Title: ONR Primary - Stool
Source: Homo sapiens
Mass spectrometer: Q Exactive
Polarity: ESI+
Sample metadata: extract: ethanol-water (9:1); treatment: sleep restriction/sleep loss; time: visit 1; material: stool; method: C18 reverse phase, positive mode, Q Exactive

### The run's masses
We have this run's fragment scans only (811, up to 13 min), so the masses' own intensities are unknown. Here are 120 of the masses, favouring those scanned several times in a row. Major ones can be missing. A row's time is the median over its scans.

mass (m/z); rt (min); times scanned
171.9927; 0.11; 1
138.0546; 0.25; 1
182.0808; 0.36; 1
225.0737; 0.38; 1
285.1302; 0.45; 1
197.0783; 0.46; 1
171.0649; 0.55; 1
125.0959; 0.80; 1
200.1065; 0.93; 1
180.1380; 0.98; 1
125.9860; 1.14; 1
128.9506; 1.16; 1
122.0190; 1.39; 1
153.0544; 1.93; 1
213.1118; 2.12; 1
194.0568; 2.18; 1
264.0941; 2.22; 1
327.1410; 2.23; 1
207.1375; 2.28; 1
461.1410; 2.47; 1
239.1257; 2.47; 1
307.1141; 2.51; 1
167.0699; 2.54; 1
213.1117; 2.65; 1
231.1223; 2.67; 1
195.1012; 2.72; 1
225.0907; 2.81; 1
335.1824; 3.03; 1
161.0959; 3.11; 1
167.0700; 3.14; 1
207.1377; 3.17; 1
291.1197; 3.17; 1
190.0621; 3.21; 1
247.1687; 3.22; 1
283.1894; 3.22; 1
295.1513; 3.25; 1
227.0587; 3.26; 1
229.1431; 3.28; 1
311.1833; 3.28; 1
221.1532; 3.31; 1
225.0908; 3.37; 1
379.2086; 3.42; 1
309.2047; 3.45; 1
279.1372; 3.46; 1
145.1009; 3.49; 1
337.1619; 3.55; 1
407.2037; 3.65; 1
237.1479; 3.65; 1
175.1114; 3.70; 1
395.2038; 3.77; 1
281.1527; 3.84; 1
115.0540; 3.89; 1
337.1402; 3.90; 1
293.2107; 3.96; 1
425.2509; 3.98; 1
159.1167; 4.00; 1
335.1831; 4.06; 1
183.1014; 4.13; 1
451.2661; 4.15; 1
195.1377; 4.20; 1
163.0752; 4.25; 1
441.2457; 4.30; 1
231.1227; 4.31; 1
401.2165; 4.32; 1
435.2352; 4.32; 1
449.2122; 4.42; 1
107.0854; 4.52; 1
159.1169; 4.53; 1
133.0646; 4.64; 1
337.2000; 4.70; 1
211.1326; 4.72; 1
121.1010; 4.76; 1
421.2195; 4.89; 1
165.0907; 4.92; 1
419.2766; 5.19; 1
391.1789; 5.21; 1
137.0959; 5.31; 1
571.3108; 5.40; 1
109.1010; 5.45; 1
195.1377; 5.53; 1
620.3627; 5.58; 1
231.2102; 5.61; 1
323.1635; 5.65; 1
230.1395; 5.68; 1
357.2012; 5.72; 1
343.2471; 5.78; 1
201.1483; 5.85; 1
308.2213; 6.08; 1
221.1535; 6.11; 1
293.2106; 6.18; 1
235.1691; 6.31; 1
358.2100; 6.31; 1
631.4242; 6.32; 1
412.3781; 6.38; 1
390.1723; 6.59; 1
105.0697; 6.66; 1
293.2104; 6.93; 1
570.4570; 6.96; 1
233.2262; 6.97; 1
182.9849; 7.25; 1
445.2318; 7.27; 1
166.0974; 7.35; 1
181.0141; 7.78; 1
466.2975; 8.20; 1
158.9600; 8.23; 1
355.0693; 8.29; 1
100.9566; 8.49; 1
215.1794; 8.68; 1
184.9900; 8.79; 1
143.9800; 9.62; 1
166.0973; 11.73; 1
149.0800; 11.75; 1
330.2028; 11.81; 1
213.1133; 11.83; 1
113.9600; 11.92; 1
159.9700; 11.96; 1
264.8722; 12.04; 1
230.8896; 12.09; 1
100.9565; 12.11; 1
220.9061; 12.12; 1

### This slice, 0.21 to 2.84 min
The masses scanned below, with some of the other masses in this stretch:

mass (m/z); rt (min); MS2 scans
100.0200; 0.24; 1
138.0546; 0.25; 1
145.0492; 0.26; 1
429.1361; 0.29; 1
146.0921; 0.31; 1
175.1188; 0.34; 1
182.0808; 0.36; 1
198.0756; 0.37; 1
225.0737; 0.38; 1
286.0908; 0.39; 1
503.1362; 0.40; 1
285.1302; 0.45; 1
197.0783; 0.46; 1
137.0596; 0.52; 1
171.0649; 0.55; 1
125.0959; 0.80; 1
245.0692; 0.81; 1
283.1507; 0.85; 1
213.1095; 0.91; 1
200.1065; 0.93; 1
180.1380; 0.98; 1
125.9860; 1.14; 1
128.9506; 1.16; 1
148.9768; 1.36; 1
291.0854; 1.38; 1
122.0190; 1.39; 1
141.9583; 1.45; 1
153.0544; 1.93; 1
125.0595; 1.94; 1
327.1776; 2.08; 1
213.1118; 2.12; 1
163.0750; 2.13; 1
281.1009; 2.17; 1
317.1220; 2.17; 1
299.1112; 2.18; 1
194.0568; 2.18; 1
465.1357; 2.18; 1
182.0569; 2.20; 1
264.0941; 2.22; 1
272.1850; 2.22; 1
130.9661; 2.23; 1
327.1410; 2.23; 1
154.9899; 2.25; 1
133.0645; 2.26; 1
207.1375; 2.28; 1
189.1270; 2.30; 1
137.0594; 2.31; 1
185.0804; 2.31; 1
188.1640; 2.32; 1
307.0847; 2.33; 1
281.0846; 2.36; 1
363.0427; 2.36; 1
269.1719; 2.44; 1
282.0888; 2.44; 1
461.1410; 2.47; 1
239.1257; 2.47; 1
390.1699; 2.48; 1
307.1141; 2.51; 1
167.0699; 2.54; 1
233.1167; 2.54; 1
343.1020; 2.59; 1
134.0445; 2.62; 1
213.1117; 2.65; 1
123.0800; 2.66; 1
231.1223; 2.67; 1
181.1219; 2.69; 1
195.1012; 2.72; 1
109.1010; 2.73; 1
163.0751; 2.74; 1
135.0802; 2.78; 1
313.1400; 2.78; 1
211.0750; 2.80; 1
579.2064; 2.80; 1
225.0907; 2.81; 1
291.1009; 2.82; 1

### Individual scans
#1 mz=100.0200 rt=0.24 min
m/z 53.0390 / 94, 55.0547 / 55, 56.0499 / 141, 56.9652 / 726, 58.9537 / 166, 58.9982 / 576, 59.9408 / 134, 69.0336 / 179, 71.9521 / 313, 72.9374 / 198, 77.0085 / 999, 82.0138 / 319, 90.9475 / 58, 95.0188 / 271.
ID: No confident formula. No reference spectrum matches.

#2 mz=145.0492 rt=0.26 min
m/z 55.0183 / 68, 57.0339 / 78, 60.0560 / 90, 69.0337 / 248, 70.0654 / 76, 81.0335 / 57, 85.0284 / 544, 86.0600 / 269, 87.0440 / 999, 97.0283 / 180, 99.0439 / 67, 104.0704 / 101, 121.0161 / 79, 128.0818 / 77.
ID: Composition C6H9O4+; not identified further. Confidence 1.00.
Peak formulas, by exact mass: 99.0439 = C5H7O2+ loss of CH2O2; 97.0283 = C5H5O2+ loss of CH4O2; 87.0440 = C4H7O2+ loss of C2H2O2; 85.0284 = C4H5O2+ loss of C2H4O2; 81.0335 = C5H5O+ loss of CH2O2 + H2O; 69.0337 = C4H5O+ loss of C2H4O3; 57.0339 = C3H5O+ loss of C3H4O3; 55.0183 = C3H3O+ loss of C3H6O3

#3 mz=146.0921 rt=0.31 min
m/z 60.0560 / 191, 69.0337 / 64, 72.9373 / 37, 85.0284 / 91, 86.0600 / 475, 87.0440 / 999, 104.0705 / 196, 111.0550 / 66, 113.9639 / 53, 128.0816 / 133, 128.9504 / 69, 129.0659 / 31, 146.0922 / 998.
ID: Level 2: 4-guanidinobutanoic acid | C5H11N3O2 | [M+H]+ | N=C(N)NCCCC(=O)O. Compound class: Organic acids and derivatives > Carboxylic acids and derivatives.
Peak formulas, by exact mass: 146.0922 = precursor; 129.0659 = C5H9N2O2+ loss of NH3; 128.0816 = C5H10N3O+ loss of H2O; 111.0550 = C5H7N2O+ loss of H2O + NH3; 104.0705 = C4H10NO2+ loss of CH2N2; 87.0440 = C4H7O2+ from *CCCC(=O)O; 86.0600 = C4H8NO+ loss of CH4N2O; 69.0337 = C4H5O+ loss of CH7N3O

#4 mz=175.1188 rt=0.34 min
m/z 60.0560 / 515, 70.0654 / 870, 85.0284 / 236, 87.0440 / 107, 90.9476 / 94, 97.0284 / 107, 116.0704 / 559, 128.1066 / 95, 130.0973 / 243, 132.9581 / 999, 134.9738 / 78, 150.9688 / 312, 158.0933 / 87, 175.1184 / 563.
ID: Composition C6H15N4O2+; not identified further. A better scan would help confirm this. Confidence 0.98.
Peak formulas, by exact mass: 175.1184 = precursor; 158.0933 = C6H12N3O2+ loss of NH3; 130.0973 = C5H12N3O+ loss of CH3NO; 116.0704 = C5H10NO2+ loss of CH5N3; 87.0440 = C4H7O2+ loss of C2H8N4; 85.0284 = C4H5O2+ loss of C2H10N4; 70.0654 = C4H8N+ loss of C2H7N3O2

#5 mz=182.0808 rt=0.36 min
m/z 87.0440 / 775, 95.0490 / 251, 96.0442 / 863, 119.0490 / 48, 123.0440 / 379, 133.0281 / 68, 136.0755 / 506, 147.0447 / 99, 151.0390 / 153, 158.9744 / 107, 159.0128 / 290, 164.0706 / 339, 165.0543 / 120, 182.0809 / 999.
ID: Composition C9H12NO3+; not identified further. Confidence 1.00.
Chance of each structure for C9H11NO3 [M+H]+: Tyrosine, NC(Cc1ccc(O)cc1)C(=O)O: 0.10; none of these: 0.90
Peak formulas, by exact mass: 182.0809 = precursor; 165.0543 = C9H9O3+ loss of NH3; 164.0706 = C9H10NO2+ loss of H2O; 151.0390 = C8H7O3+ loss of CH5N; 147.0447 = C9H7O2+ loss of H2O + NH3; 136.0755 = C8H10NO+ loss of CH2O2; 133.0281 = C8H5O2+; 123.0440 = C7H7O2+ loss of C2H5NO; 119.0490 = C8H7O+ loss of CH5NO2; 96.0442 = C5H6NO+ loss of C4H6O2; 95.0490 = C6H7O+ loss of C3H5NO2; 87.0440 = C4H7O2+ loss of C5H5NO

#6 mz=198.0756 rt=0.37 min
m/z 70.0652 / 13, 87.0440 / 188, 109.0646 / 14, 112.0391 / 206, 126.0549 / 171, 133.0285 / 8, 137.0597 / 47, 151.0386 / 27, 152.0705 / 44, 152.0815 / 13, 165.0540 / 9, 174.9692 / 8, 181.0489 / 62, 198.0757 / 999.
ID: Composition C9H12NO4+; not identified further. Confidence 1.00.
Peak formulas, by exact mass: 198.0757 = precursor; 181.0489 = C9H9O4+ loss of NH3; 152.0705 = C8H10NO2+ loss of CH2O2; 151.0386 = C8H7O3+ loss of CH5NO; 137.0597 = C8H9O2+ loss of CH3NO2; 126.0549 = C6H8NO2+ loss of C3H4O2; 112.0391 = C5H6NO2+ loss of C4H6O2; 109.0646 = C7H9O+ loss of C2H3NO3; 87.0440 = C4H7O2+ loss of C5H5NO2; 70.0652 = C4H8N+ loss of C5H4O4

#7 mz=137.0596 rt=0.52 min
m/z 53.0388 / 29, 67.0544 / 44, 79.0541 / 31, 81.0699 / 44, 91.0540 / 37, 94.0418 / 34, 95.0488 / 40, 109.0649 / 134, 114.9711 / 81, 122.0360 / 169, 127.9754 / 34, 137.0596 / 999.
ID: Composition C8H9O2+; not identified further. Confidence 1.00.
Peak formulas, by exact mass: 137.0596 = precursor; 122.0360 = C7H6O2+•; 109.0649 = C7H9O+ loss of CO; 95.0488 = C6H7O+ loss of C2H2O; 94.0418 = C6H6O+•; 91.0540 = C7H7+ loss of CH2O2; 81.0699 = C6H9+ loss of C2O2; 79.0541 = C6H7+ loss of C2H2O2; 67.0544 = C5H7+ loss of C3H2O2; 53.0388 = C4H5+ loss of C4H4O2

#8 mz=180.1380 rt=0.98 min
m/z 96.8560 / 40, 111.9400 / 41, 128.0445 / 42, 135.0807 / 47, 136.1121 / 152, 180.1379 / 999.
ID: Composition C11H18NO+; not identified further. Confidence 0.98.
Peak formulas, by exact mass: 180.1379 = precursor; 136.1121 = C9H14N+ loss of C2H4O; 135.0807 = C9H11O+ loss of C2H7N

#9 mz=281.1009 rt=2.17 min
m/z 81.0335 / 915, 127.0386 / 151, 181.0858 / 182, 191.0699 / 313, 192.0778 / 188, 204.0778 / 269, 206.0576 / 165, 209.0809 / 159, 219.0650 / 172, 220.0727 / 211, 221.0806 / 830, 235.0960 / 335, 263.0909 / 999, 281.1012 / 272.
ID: Composition C14H17O6+; not identified further. Confidence 0.99.
Peak formulas, by exact mass: 281.1012 = precursor; 263.0909 = C14H15O5+ loss of H2O; 235.0960 = C13H15O4+ loss of CH2O2; 221.0806 = C12H13O4+ loss of C2H4O2; 220.0727 = C12H12O4+•; 219.0650 = C12H11O4+ loss of C2H6O2; 209.0809 = C11H13O4+ loss of C3H4O2; 206.0576 = C11H10O4+•; 204.0778 = C12H12O3+•; 192.0778 = C11H12O3+•; 191.0699 = C11H11O3+ loss of C3H6O3; 181.0858 = C10H13O3+ loss of C4H4O3; 127.0386 = C6H7O3+ loss of C8H10O3; 81.0335 = C5H5O+

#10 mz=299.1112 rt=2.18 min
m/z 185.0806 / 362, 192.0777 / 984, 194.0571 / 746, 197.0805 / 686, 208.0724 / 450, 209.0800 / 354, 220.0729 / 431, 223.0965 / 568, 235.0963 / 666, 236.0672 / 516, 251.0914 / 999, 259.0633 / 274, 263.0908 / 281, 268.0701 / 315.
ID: Composition C14H19O7+; not identified further. Confidence 0.99.
Peak formulas, by exact mass: 263.0908 = C14H15O5+ loss of 2 H2O; 251.0914 = C13H15O5+ loss of CH4O2; 236.0672 = C12H12O5+•; 235.0963 = C13H15O4+ loss of CH2O2 + H2O; 223.0965 = C12H15O4+ loss of C2H4O3; 220.0729 = C12H12O4+•; 209.0800 = C11H13O4+ loss of C3H6O3; 208.0724 = C11H12O4+•; 197.0805 = C10H13O4+ loss of C4H6O3; 194.0571 = C10H10O4+•; 192.0777 = C11H12O3+•; 185.0806 = C9H13O4+ loss of C5H6O3

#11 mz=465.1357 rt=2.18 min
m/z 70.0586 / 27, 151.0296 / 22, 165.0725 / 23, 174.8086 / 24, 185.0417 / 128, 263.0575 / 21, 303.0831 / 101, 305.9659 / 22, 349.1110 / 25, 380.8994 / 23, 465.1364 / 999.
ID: Ion formula probably C20H26NaO11+. Confidence 0.83.
Peak formulas, by exact mass: 465.1364 = precursor; 349.1110 = C12H22NaO10+ loss of C8H4O; 303.0831 = C14H16NaO6+ loss of C6H10O5; 185.0417 = C6H10NaO5+

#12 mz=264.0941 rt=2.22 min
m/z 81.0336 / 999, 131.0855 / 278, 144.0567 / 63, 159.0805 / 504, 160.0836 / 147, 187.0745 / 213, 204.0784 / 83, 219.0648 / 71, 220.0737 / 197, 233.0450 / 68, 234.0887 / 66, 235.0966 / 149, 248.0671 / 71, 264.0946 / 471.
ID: By mass alone: 81.0336 C5H5O+. No confident formula. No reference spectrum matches.

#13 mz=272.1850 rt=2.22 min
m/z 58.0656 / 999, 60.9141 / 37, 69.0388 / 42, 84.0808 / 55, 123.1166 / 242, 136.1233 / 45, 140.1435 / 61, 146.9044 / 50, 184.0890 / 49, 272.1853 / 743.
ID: Likely formula C14H25NO4 ([M+H]+, ion C14H26NO4+). Confidence 0.96. Likely class: Fatty Acyls.
Chance of each structure for C14H25NO4 [M+H]+: COC(=O)CCC(=O)OC1CC(C)(C)NC(C)(C)C1: 0.25; CC1(C)CC(OC(=O)CCCC(=O)O)CC(C)(C)N1: 0.23; CC(CC(=O)OC1CC(C)(C)NC(C)(C)C1)C(=O)O: 0.04; none of these: 0.48
Peak formulas, by exact mass: 272.1853 = precursor; 140.1435 = C9H18N+ loss of C5H8O4; 123.1166 = C9H15+ loss of C5H11NO4; 84.0808 = C5H10N+ loss of C9H16O4; 58.0656 = C3H8N+

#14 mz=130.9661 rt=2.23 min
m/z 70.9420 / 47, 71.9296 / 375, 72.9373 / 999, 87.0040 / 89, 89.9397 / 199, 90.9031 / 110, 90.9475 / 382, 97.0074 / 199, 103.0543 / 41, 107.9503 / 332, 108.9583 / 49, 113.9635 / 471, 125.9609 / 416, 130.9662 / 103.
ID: Likely inorganic or metal-containing ion. Confidence 0.80.

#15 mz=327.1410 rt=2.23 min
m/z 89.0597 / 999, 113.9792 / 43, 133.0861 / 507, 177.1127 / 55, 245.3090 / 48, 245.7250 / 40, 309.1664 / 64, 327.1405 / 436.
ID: By mass alone: 133.0861 C6H13O3+, 89.0597 C4H9O2+. Often a marker: 133.0861 (polyethylene glycol unit), 89.0597 (polyethylene glycol unit); isomers are possible. Ranked ion formulas (unconfirmed): C14H24NaO7+ 0.24. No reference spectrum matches.

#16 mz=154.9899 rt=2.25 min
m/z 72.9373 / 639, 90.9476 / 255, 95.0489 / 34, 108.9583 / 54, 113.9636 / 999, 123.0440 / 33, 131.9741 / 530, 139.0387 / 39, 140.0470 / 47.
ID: Likely inorganic or metal-containing ion. Confidence 0.80.

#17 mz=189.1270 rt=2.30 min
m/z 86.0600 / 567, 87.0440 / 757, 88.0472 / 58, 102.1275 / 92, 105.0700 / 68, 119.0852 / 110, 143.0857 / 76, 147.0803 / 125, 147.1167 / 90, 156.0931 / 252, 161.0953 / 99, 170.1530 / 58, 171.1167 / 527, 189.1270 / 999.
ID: Composition C13H17O+; not identified further.

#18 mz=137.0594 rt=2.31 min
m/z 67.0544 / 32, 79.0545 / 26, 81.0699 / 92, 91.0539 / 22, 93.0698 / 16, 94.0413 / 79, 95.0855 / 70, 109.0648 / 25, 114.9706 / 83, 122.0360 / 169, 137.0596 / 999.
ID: Composition C8H9O2+; not identified further. Confidence 1.00.
Peak formulas, by exact mass: 137.0596 = precursor; 122.0360 = C7H6O2+•; 109.0648 = C7H9O+ loss of CO; 94.0413 = C6H6O+•; 93.0698 = C7H9+ loss of CO2; 91.0539 = C7H7+ loss of CH2O2; 81.0699 = C6H9+ loss of C2O2; 79.0545 = C6H7+ loss of C2H2O2; 67.0544 = C5H7+ loss of C3H2O2

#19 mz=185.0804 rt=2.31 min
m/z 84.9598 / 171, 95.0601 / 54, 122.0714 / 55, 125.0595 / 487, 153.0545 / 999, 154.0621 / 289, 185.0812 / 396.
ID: [M+H]+ of C9H12O4; best candidate, uncertain: 3,4,5-Trimethoxyphenol, COc1cc(O)cc(OC)c1OC. Confidence 0.56. Likely class: Phenols.
Chance of each structure for C9H12O4 [M+H]+: 3,4,5-Trimethoxyphenol, COc1cc(O)cc(OC)c1OC: 0.56; 2,4,5-trimethoxyphenol, COc1cc(OC)c(OC)cc1O: 0.05; 2,4,6-Trimethoxyphenol, COc1cc(OC)c(O)c(OC)c1: 0.04; none of these: 0.35
Peak formulas, by exact mass: 185.0812 = precursor; 154.0621 = C8H10O3+•; 153.0545 = C8H9O3+ loss of CH4O; 125.0595 = C7H9O2+ loss of C2H4O2

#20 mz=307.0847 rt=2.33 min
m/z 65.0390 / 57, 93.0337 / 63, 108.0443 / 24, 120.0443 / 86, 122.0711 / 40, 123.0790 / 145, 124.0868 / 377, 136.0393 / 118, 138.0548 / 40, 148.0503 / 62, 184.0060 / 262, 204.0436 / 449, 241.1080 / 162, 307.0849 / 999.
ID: Likely Cc1cc(C)nc(NS(=O)(=O)c2ccc(NC=O)cc2)n1 (C13H14N4O3S, [M+H]+). Confidence 0.73. Likely class: Benzene and substituted derivatives.
Chance of each structure for C13H14N4O3S [M+H]+: Cc1cc(C)nc(NS(=O)(=O)c2ccc(NC=O)cc2)n1: 0.73; none of these: 0.27
Peak formulas, by exact mass: 307.0849 = precursor; 241.1080 = C13H13N4O+ loss of H2O2S; 204.0436 = C6H10N3O3S+ loss of C7H5N; 184.0060 = C7H6NO3S+ from *S(=O)(=O)c1ccc(NC=O)cc1; 148.0503 = C7H6N3O+ loss of C6H9NO2S; 138.0548 = C7H8NO2+ loss of C6H7N3OS; 136.0393 = C7H6NO2+ loss of C6H9N3OS; 124.0868 = C6H10N3+ from *Nc1nc(C)cc(C)n1; 123.0790 = C6H9N3+•; 122.0711 = C6H8N3+ from *Nc1nc(C)cc(C)n1; 120.0443 = C7H6NO+ from *c1ccc(NC=O)cc1; 108.0443 = C6H6NO+ loss of C7H9N3O2S; 93.0337 = C6H5O+; 65.0390 = C5H5+

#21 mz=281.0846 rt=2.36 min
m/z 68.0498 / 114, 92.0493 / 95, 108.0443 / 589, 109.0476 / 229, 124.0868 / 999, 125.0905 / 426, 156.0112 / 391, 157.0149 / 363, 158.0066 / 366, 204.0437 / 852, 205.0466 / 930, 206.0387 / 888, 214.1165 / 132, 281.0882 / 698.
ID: By mass alone: 124.0868 C6H10N3+, 68.0498 C4H6N+. No confident formula. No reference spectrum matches.

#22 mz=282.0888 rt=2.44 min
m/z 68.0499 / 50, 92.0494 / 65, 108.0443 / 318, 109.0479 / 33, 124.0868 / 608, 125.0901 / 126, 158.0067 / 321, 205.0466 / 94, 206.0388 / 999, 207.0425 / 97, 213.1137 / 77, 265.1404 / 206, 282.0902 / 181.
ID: By mass alone: 124.0868 C6H10N3+, 108.0443 C6H6NO+, 92.0494 C6H6N+, 68.0499 C4H6N+. No confident formula. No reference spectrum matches.

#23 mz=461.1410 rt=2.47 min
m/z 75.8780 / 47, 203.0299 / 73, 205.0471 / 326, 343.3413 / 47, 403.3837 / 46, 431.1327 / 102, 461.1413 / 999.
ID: Likely formula C21H26O10 ([M+Na]+, ion C21H26NaO10+). A better scan would help confirm this. Confidence 0.91.
Peak formulas, by exact mass: 461.1413 = precursor; 205.0471 = C9H10NaO4+

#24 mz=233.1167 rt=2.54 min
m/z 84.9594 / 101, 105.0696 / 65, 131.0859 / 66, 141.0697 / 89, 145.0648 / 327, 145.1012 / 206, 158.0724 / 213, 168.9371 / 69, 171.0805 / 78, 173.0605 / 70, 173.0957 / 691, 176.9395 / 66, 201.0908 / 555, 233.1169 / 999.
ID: Composition C14H17O3+; not identified further. Confidence 0.99.
Peak formulas, by exact mass: 233.1169 = precursor; 201.0908 = C13H13O2+ loss of CH4O; 173.0957 = C12H13O+ loss of C2H4O2; 173.0605 = C11H9O2+ loss of C3H8O; 171.0805 = C12H11O+ loss of C2H6O2; 158.0724 = C11H10O+•; 145.1012 = C11H13+ loss of C3H4O3; 145.0648 = C10H9O+ loss of C4H8O2; 141.0697 = C11H9+ loss of C3H8O3; 131.0859 = C10H11+ loss of C4H6O3; 105.0696 = C8H9+ loss of C6H8O3

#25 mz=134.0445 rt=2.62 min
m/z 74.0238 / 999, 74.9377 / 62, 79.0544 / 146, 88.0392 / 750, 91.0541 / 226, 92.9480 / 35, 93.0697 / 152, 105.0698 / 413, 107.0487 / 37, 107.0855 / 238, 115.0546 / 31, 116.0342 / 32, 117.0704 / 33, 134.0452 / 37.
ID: Likely Aspartic acid, NC(CC(=O)O)C(=O)O (C4H7NO4, [M+H]+). Confidence 0.80. Likely class: Carboxylic acids and derivatives.
Chance of each structure for C4H7NO4 [M+H]+: Aspartic acid, NC(CC(=O)O)C(=O)O: 0.80; 2-acetyloxy-2-aminoacetic acid, CC(=O)OC(N)C(=O)O: 0.03; none of these: 0.17
Peak formulas, by exact mass: 134.0452 = precursor; 88.0392 = C3H6NO2+ loss of CH2O2; 74.0238 = C2H4NO2+ loss of C2H4O2

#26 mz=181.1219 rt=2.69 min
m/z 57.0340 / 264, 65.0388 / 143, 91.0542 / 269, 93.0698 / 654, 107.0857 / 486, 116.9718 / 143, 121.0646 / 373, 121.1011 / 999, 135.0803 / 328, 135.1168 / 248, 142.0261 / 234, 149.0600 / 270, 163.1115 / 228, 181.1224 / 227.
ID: Composition C11H17O2+; not identified further. A better scan would help confirm this. Confidence 0.98.
Peak formulas, by exact mass: 181.1224 = precursor; 163.1115 = C11H15O+ loss of H2O; 135.1168 = C10H15+ loss of CH2O2; 135.0803 = C9H11O+ loss of C2H6O; 121.1011 = C9H13+ loss of C2H4O2; 121.0646 = C8H9O+ loss of C3H8O; 107.0857 = C8H11+ loss of C3H6O2; 93.0698 = C7H9+ loss of C4H8O2; 91.0542 = C7H7+ loss of C4H10O2; 65.0388 = C5H5+ loss of C6H12O2; 57.0340 = C3H5O+ loss of C8H12O

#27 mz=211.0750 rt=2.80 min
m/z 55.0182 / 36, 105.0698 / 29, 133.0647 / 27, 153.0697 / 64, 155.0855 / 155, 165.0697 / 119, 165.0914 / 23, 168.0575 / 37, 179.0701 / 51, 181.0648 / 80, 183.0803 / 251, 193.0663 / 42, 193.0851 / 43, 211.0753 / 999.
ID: Composition C14H11O2+; not identified further. Confidence 1.00.
Peak formulas, by exact mass: 211.0753 = precursor; 183.0803 = C13H11O+ loss of CO; 181.0648 = C13H9O+ loss of CH2O; 168.0575 = C12H8O+•; 165.0697 = C13H9+ loss of CH2O2; 155.0855 = C12H11+ loss of C2O2; 153.0697 = C12H9+ loss of C2H2O2; 55.0182 = C3H3O+ loss of C11H8O

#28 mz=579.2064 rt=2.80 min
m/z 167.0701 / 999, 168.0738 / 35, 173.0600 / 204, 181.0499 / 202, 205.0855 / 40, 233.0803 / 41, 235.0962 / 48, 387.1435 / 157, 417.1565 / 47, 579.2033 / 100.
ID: Composition C28H35O13+; not identified further. Confidence 1.00. Likely class: Lignan glycosides.
Chance of each structure for C28H36O14 [M+H-H2O]+: COc1cc(C2OCC3(OC4OC(CO)C(O)C(O)C4O)C(c4cc(OC)c(O)c(OC)c4)OCC23)cc(OC)c1O: 0.15; none of these: 0.85
Peak formulas, by exact mass: 579.2033 = precursor; 387.1435 = C21H23O7+ loss of C7H12O6; 235.0962 = C13H15O4+; 233.0803 = C13H13O4+; 205.0855 = C12H13O3+; 181.0499 = C9H9O4+; 173.0600 = C11H9O2+; 167.0701 = C9H11O3+

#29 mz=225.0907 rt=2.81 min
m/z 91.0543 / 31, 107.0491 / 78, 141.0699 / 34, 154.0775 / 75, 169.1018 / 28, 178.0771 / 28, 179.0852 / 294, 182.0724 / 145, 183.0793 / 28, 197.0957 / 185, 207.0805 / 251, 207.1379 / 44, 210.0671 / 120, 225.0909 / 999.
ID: Composition C15H13O2+; not identified further. Confidence 1.00.
Peak formulas, by exact mass: 225.0909 = precursor; 210.0671 = C14H10O2+•; 207.0805 = C15H11O+ loss of H2O; 197.0957 = C14H13O+ loss of CO; 183.0793 = C13H11O+ loss of C2H2O; 182.0724 = C13H10O+•; 179.0852 = C14H11+ loss of CH2O2; 169.1018 = C13H13+ loss of C2O2; 154.0775 = C12H10+•; 141.0699 = C11H9+ loss of C4H4O2; 107.0491 = C7H7O+ loss of C8H6O; 91.0543 = C7H7+ loss of C8H6O2

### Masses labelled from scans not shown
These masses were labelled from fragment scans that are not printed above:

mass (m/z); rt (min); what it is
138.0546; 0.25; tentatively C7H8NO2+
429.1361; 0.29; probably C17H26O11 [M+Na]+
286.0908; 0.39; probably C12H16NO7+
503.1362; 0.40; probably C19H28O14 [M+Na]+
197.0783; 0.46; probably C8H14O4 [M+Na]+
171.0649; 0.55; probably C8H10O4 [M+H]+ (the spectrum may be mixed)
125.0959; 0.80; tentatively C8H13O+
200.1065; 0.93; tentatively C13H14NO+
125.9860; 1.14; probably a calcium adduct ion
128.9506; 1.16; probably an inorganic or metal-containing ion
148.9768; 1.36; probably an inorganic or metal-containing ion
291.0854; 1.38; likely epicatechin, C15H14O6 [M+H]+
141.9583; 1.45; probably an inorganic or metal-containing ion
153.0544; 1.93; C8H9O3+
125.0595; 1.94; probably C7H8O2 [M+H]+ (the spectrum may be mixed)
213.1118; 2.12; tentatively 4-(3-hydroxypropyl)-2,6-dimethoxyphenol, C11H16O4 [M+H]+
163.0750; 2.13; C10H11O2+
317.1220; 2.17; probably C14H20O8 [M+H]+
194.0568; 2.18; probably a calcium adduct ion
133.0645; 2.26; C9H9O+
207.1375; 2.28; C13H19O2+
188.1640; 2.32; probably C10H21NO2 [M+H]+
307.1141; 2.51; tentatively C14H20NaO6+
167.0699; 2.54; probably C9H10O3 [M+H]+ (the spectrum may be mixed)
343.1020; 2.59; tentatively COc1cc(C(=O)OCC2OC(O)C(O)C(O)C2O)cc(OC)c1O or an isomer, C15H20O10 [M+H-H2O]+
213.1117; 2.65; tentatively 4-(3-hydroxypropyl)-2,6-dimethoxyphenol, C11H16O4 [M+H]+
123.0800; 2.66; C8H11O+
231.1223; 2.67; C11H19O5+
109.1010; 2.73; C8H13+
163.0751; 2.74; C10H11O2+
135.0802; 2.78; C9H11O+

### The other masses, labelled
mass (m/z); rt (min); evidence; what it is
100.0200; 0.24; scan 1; unassigned
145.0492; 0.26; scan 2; C6H9O4+
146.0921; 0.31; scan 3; putatively 4-guanidinobutanoic acid, C5H11N3O2 [M+H]+
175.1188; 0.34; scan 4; probably C6H15N4O2+
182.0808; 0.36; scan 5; C9H12NO3+
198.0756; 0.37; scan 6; C9H12NO4+
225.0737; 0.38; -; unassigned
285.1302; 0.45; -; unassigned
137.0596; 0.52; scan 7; C8H9O2+
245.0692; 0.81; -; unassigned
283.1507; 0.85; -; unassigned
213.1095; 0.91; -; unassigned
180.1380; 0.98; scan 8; C11H18NO+
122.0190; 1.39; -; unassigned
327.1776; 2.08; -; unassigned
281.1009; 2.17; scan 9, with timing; probably [M+H-2H2O]+ of the molecule that gives 317.1220 (C14H20O8)
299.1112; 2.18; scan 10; C14H19O7+
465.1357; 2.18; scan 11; tentatively C20H26NaO11+
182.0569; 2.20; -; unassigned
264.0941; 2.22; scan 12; unassigned
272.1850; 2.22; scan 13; probably C14H25NO4 [M+H]+
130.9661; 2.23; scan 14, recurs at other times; probably an inorganic or metal-containing ion (perhaps background, or a peak's tail)
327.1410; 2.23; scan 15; unassigned
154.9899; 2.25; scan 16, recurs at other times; probably an inorganic or metal-containing ion (perhaps background, or a peak's tail)
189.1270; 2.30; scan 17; probably C13H17O+
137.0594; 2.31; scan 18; C8H9O2+
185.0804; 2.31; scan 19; tentatively 3,4,5-Trimethoxyphenol, C9H12O4 [M+H]+
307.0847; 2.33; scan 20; likely Cc1cc(C)nc(NS(=O)(=O)c2ccc(NC=O)cc2)n1, C13H14N4O3S [M+H]+
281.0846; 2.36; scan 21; unassigned
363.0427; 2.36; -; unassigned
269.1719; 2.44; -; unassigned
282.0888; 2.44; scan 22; unassigned
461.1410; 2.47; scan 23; probably C21H26O10 [M+Na]+
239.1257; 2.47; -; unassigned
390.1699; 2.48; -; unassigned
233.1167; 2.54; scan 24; C14H17O3+
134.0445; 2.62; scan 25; likely Aspartic acid, C4H7NO4 [M+H]+
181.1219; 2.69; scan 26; probably C11H17O2+
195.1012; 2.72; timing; probably [M+H-H2O]+ of the molecule that gives 213.1117 (tentatively 4-(3-hydroxypropyl)-2,6-dimethoxyphenol)
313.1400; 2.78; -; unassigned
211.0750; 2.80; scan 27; C14H11O2+
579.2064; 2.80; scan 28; C28H35O13+
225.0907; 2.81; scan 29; C15H13O2+
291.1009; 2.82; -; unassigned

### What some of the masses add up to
- At 2.17 min, 2 masses probably come from one molecule, C14H20O8: 317.1220 [M+H]+ and 281.1009 [M+H-2H2O]+.
- At 2.65 min, 2 masses probably come from one molecule, tentatively 4-(3-hydroxypropyl)-2,6-dimethoxyphenol (C11H16O4): 213.1117 [M+H]+ and 195.1012 [M+H-H2O]+.